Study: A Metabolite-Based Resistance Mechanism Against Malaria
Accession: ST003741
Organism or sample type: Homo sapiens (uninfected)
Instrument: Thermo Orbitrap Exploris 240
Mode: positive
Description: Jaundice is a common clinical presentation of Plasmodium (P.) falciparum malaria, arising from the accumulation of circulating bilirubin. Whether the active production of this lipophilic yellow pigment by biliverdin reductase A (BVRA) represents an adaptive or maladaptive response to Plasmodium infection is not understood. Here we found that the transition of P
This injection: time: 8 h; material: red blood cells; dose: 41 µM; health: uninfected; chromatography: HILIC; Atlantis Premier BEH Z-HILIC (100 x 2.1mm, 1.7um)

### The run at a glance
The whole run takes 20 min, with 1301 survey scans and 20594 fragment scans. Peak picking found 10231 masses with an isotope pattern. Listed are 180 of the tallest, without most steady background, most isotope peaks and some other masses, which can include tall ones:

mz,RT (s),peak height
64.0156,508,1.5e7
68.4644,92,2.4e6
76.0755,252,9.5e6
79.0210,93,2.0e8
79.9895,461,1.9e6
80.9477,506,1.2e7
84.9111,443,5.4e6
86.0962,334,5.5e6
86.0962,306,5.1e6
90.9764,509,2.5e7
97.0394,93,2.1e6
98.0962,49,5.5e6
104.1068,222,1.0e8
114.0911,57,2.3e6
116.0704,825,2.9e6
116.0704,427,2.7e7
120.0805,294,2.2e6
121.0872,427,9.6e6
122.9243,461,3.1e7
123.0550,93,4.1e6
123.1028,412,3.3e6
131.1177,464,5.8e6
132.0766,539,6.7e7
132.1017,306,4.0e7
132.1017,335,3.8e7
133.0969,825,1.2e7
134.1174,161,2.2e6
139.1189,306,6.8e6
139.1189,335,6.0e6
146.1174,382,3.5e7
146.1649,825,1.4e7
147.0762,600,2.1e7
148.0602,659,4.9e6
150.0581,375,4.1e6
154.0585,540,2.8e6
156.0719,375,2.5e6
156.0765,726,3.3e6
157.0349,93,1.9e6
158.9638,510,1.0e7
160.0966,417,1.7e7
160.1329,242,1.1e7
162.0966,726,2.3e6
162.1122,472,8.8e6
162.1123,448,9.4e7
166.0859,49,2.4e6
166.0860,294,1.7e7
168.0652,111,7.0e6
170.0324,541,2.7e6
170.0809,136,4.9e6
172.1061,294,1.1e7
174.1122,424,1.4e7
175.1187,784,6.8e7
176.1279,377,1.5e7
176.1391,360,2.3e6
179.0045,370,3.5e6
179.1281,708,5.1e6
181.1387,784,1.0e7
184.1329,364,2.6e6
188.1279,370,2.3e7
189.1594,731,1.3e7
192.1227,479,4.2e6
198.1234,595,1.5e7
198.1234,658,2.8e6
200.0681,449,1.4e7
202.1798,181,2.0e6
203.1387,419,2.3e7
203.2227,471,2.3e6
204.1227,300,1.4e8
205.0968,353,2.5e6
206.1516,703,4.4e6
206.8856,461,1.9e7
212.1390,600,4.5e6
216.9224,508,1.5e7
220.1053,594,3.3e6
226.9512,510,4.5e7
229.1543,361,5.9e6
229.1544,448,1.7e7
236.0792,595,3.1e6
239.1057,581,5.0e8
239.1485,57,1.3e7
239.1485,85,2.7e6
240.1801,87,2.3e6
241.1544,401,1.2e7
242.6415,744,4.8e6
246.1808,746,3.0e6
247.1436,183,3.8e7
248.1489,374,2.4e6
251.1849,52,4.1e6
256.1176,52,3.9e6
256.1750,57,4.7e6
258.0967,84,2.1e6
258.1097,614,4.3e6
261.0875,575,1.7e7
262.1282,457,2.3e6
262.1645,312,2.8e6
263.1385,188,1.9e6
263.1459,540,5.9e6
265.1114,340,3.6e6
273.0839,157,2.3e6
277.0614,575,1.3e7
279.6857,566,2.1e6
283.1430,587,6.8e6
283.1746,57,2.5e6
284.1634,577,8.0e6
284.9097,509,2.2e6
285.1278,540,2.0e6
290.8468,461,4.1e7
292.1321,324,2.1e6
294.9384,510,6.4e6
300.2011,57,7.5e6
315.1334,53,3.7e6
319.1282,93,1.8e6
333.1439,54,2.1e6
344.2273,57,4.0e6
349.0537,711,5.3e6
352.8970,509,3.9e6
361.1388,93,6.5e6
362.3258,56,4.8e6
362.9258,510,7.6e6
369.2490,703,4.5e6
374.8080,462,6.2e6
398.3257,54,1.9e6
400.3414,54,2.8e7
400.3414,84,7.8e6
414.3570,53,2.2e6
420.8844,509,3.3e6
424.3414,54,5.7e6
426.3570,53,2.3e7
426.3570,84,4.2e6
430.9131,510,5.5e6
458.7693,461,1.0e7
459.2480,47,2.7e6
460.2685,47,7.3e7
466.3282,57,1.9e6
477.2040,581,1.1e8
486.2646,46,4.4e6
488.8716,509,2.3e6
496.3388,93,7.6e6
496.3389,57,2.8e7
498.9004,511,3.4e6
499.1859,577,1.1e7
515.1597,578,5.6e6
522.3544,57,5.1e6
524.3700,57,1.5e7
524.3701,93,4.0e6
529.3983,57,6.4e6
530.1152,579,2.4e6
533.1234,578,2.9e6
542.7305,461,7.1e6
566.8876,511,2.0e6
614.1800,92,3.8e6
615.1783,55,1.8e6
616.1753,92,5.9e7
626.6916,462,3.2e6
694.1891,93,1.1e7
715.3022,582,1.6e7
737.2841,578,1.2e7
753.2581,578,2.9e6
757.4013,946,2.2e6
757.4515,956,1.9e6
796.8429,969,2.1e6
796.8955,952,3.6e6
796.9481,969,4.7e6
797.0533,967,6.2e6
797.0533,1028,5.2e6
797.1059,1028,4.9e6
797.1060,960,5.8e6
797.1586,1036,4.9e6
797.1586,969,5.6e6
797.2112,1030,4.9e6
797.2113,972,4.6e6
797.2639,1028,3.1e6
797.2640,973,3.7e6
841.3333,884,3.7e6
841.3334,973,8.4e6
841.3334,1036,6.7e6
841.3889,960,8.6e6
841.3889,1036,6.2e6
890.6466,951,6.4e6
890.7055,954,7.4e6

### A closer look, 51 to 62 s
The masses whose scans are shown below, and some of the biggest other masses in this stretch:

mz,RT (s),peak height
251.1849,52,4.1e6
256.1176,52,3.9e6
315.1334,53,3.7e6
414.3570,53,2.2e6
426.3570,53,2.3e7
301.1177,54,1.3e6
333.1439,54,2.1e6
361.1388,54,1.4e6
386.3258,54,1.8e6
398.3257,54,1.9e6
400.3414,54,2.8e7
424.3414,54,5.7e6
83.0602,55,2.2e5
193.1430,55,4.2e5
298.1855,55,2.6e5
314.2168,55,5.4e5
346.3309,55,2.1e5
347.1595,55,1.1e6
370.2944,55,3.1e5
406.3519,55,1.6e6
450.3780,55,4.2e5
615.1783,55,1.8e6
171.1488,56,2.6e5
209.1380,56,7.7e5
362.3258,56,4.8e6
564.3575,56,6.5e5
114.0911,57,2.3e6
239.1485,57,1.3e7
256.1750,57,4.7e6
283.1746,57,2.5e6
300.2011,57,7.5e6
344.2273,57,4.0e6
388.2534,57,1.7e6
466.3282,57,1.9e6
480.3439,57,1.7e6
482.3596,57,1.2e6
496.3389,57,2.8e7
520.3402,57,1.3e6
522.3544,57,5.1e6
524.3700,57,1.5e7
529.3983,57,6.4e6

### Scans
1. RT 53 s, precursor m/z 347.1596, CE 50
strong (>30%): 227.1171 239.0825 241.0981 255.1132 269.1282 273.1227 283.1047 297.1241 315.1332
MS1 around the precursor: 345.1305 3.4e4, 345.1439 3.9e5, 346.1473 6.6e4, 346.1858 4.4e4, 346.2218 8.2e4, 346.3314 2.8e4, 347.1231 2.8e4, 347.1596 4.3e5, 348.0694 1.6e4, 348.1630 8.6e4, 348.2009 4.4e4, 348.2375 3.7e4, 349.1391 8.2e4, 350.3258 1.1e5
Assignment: C18H23N2O5+; most likely C18H22N2O5 as [M+H]+. No structure assigned. Confidence 0.94.
Peaks: 315.1332 = C17H19N2O4+ loss of CH4O; 297.1241 = C17H17N2O3+; 273.1227 = C15H17N2O3+ loss of C3H6O2; 269.1282 = C16H17N2O2+ loss of C2H6O3; 255.1132 = C15H15N2O2+ loss of C3H8O3; 227.1171 = C14H15N2O+

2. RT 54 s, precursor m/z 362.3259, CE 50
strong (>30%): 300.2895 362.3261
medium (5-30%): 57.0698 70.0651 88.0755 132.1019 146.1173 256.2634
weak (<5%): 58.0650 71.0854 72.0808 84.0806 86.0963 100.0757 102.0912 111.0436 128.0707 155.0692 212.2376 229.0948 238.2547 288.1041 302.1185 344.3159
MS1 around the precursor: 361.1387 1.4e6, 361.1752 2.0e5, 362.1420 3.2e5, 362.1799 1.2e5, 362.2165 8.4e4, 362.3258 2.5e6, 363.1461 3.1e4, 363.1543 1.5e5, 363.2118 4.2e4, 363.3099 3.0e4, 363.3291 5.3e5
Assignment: Tentatively CCCCCCCCCCCCN(CCOCCO)CCOCCO or a related isomer (C20H43NO4, [M+H]+). Confidence 0.55. Class: Organonitrogen compounds.
Peaks: 362.3261 = C20H44NO4+ (precursor); 300.2895 = C18H38NO2+ loss of C2H6O2; 256.2634 = C16H34NO+; 212.2376 = C14H30N+; 146.1173 = C7H16NO2+; 132.1019 = C6H14NO2+; 128.0707 = C6H10NO2+; 102.0912 = C5H12NO+; 88.0755 = C4H10NO+; 86.0963 = C5H12N+; 84.0806 = C5H10N+; 71.0854 = C5H11+; 70.0651 = C4H8N+; 58.0650 = C3H8N+; 57.0698 = C4H9+

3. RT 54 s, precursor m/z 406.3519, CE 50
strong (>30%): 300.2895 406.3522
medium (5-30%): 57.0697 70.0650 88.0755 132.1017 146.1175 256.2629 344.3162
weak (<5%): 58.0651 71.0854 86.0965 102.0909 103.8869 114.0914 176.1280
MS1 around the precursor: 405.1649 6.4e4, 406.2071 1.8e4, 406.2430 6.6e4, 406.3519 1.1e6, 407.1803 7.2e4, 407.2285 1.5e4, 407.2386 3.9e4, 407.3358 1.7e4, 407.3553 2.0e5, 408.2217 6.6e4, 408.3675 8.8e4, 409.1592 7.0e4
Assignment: The ion is C22H48NO5+. Confidence 0.98. Class: Organonitrogen compounds.
Peaks: 406.3522 = C22H48NO5+ (precursor); 344.3162 = C20H42NO3+ loss of C2H6O2; 300.2895 = C18H38NO2+; 256.2629 = C16H34NO+; 176.1280 = C8H18NO3+; 146.1175 = C7H16NO2+; 132.1017 = C6H14NO2+; 114.0914 = C6H12NO+; 88.0755 = C4H10NO+; 86.0965 = C5H12N+; 71.0854 = C5H11+; 70.0650 = C4H8N+; 58.0651 = C3H8N+; 57.0697 = C4H9+

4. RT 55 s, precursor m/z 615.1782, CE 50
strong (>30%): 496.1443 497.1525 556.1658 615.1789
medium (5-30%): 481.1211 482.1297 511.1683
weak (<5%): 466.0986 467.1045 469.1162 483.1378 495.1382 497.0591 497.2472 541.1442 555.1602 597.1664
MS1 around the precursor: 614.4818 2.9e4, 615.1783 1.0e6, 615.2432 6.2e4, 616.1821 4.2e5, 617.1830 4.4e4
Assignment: Formula candidates: C27H32N2NaO13+ 0.42.

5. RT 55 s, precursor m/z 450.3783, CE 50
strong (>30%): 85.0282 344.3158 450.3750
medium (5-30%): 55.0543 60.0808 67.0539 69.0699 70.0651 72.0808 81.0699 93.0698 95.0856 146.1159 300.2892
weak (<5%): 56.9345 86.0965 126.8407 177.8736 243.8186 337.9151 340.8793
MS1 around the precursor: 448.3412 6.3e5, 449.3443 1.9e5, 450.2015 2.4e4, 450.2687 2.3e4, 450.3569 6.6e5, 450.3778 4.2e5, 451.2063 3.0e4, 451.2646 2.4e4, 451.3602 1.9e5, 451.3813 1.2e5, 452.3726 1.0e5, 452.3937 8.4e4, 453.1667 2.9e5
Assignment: Formula candidates: C24H52NO6+ 0.79. If C24H52NO6+: peaks explained: 344.3158 C20H42NO3+, 300.2892 C18H38NO2+, 95.0856 C7H11+, 93.0698 C7H9+, 85.0282 C4H5O2+, 81.0699 C6H9+, 69.0699 C5H9+, 67.0539 C5H7+, 55.0543 C4H7+. The spectrum may be mixed.

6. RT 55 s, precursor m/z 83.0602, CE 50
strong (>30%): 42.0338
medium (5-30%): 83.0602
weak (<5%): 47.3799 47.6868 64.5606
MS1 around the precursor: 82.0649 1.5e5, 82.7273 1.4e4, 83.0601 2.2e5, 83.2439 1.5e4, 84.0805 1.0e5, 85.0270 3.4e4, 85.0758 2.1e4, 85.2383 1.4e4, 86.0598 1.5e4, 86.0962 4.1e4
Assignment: The ion is C4H7N2+. A better scan would help confirm this. Confidence 0.98.
Peaks: 83.0602 = C4H7N2+ (precursor); 42.0338 = C2H4N+ loss of C2H3N

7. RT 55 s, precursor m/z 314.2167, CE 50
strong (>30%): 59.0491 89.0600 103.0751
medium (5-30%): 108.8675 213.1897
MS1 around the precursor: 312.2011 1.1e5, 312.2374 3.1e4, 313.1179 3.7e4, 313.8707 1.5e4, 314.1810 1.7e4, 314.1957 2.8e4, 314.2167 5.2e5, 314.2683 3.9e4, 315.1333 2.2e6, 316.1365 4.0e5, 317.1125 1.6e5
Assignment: C13H32NO7+; most likely C13H28O7 as [M+NH4]+. No structure assigned. Confidence 0.82.
Ranked candidates for C13H28O7 [M+NH4]+: hexaethylene glycol monomethyl ether, COCCOCCOCCOCCOCCOCCO (47%); COCCOCCOCCOCCOCOCCOC (29%); something else (24%)
Peaks: 103.0751 = C5H11O2+; 89.0600 = C4H9O2+; 59.0491 = C3H7O+

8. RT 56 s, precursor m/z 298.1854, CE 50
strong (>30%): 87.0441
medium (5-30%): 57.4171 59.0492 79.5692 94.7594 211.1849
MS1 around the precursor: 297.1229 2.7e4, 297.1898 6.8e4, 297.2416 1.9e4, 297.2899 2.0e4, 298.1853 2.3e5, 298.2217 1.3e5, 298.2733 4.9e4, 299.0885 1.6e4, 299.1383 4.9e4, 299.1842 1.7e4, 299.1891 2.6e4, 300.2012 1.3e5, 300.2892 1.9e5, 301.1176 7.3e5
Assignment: C12H28NO7+; most likely C12H24O7 as [M+NH4]+. No structure assigned. A better scan would help confirm this. Confidence 0.92.
Ranked candidates for C12H24O7 [M+NH4]+: O=CCOCCOCCOCCOCCOCCO (17%); 1,4,7,10,13,16-hexaoxacyclooctadecan-2-ol, OC1COCCOCCOCCOCCOCCO1 (6%); something else (77%)
Peaks: 87.0441 = C4H7O2+; 59.0492 = C3H7O+

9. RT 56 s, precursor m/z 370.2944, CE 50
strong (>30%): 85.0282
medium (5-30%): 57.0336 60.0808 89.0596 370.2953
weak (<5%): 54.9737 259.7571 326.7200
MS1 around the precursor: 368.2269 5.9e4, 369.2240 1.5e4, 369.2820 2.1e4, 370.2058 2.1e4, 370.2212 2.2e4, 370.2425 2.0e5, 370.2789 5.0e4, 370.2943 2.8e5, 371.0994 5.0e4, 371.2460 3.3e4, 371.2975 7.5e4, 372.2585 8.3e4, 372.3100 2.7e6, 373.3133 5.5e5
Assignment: C21H40NO4+; most likely C21H40NO4 as [M]+. No structure assigned. Confidence 0.86. Class: Fatty Acyls. The spectrum may be mixed.
Peaks: 370.2953 = C21H40NO4+ (precursor); 85.0282 = C4H5O2+; 60.0808 = C3H10N+; 57.0336 = C3H5O+

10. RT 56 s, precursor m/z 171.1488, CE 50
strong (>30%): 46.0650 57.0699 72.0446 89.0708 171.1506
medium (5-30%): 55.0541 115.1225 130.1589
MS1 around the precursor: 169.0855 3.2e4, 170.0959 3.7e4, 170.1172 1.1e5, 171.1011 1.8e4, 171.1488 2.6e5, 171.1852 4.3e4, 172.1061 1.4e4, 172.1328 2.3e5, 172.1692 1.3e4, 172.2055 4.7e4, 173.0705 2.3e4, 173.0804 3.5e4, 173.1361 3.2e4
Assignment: [M+H]+ of C9H18N2O, probably 3-Cyclohexyl-1,1-dimethylurea, CN(C)C(=O)NC1CCCCC1. Confidence 0.88. Class: Organic carbonic acids and derivatives.
Ranked candidates for C9H18N2O [M+H]+: 3-Cyclohexyl-1,1-dimethylurea, CN(C)C(=O)NC1CCCCC1 (88%); something else (12%)
Peaks: 171.1506 = C9H19N2O+ (precursor); 115.1225 = C6H15N2+ loss of C3H4O; 89.0708 = C3H9N2O+ loss of C6H10; 72.0446 = C3H6NO+ loss of C6H13N; 57.0699 = C4H9+; 55.0541 = C4H7+; 46.0650 = C2H8N+

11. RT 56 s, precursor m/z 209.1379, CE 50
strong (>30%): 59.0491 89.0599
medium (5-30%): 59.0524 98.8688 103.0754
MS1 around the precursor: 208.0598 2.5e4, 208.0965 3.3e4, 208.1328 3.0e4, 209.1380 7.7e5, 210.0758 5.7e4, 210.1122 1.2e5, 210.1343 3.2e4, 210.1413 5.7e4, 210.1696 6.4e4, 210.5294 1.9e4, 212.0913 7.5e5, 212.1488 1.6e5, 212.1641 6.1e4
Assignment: [M+H]+ of C9H20O5, probably COCCOCCOCCOCCO. Confidence 0.79. Class: Organooxygen compounds.
Ranked candidates for C9H20O5 [M+H]+: COCCOCCOCCOCCO (79%); something else (21%)
Peaks: 103.0754 = C5H11O2+ (*CCOCCOC); 89.0599 = C4H9O2+; 59.0491 = C3H7O+

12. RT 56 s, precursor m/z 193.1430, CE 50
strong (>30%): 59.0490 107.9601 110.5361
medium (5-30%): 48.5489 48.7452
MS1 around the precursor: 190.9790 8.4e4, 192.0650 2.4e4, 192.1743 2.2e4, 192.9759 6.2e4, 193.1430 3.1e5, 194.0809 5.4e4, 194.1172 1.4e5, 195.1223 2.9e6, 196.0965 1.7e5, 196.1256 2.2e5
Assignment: The ion is C9H21O4+. A better scan would help confirm this. Much of the strong signal is not assigned to this ion.

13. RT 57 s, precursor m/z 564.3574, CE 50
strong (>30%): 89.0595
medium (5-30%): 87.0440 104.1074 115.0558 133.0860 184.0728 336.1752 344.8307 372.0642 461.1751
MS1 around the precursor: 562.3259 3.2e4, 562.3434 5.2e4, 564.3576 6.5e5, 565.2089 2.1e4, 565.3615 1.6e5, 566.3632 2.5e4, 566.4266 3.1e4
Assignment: [M+NH4]+ of C24H50O13; best candidate, uncertain: dodecaethylene glycol, OCCOCCOCCOCCOCCOCCOCCOCCOCCOCCOCCOCCO. Confidence 0.55. Class: Organooxygen compounds.
Ranked candidates for C24H50O13 [M+NH4]+: dodecaethylene glycol, OCCOCCOCCOCCOCCOCCOCCOCCOCCOCCOCCOCCO (55%); something else (45%)
Peaks: 133.0860 = C6H13O3+; 89.0595 = C4H9O2+; 87.0440 = C4H7O2+

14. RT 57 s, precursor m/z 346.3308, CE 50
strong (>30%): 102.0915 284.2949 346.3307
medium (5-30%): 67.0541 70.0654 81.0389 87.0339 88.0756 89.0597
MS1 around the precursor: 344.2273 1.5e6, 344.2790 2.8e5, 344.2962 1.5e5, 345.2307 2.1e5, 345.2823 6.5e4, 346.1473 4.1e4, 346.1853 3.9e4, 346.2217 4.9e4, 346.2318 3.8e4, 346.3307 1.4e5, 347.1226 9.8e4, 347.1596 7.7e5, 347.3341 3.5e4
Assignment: Ion formula probably C20H44NO3+. Confidence 0.87. The spectrum may be mixed.
Ranked candidates for C20H43NO3 [M+H]+: 2-[2-(2-hydroxyethoxy)ethyl-tetradecylamino]ethanol, CCCCCCCCCCCCCCN(CCO)CCOCCO (46%); something else (54%)
Peaks: 346.3307 = C20H44NO3+ (precursor); 284.2949 = C18H38NO+ loss of C2H6O2; 102.0915 = C5H12NO+; 88.0756 = C4H10NO+; 70.0654 = C4H8N+; 67.0541 = C5H7+

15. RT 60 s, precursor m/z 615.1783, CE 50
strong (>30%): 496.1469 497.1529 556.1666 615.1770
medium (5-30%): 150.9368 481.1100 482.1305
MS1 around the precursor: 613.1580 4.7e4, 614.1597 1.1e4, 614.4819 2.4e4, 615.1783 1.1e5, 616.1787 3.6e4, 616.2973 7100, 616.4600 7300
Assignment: No confident match or formula.

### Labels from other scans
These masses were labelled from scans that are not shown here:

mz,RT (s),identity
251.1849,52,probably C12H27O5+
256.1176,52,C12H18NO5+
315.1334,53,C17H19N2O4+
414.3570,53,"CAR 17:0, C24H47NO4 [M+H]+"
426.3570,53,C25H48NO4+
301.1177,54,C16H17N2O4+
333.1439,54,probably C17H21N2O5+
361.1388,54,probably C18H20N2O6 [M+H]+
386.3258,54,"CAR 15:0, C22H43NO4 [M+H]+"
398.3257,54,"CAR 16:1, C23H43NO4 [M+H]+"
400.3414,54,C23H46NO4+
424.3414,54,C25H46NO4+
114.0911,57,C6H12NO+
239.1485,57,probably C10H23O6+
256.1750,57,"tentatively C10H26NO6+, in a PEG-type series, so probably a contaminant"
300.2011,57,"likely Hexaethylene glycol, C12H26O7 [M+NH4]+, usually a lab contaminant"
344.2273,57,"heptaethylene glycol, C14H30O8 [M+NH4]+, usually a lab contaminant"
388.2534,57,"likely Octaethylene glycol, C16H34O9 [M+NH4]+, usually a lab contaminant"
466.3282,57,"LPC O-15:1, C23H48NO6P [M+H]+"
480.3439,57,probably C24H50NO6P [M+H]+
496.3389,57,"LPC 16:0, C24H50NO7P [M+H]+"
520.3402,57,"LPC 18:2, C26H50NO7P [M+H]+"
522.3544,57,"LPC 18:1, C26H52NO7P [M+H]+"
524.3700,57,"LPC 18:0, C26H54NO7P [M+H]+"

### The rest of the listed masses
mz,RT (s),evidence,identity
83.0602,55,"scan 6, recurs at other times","probably C4H7N2+ (perhaps background, or a peak's tail)"
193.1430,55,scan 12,probably C9H21O4+ (the spectrum may be mixed)
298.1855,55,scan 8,probably C12H24O7 [M+NH4]+
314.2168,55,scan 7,probably C13H28O7 [M+NH4]+
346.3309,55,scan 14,tentatively C20H44NO3+ (the spectrum may be mixed)
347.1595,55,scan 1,probably C18H22N2O5 [M+H]+
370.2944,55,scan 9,probably C21H40NO4 [M]+ (the spectrum may be mixed)
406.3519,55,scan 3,C22H48NO5+
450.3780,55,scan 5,unassigned
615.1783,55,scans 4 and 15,unassigned
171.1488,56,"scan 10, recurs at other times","likely 3-Cyclohexyl-1,1-dimethylurea, C9H18N2O [M+H]+ (perhaps background, or a peak's tail)"
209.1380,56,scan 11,"likely COCCOCCOCCOCCO, C9H20O5 [M+H]+, usually a lab contaminant"
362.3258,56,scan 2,"tentatively CCCCCCCCCCCCN(CCOCCO)CCOCCO or an isomer, C20H43NO4 [M+H]+, usually a lab contaminant"
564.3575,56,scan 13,"tentatively dodecaethylene glycol, C24H50O13 [M+NH4]+, usually a lab contaminant"
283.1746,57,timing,"probably [M+H]+ of the molecule that gives 300.2011 (likely Hexaethylene glycol), usually a lab contaminant"
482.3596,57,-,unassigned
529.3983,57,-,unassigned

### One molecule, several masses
- At 57 s, 2 masses probably come from one molecule, likely Hexaethylene glycol (C12H26O7), usually a lab contaminant: 300.2011 [M+NH4]+ and 283.1746 [M+H]+.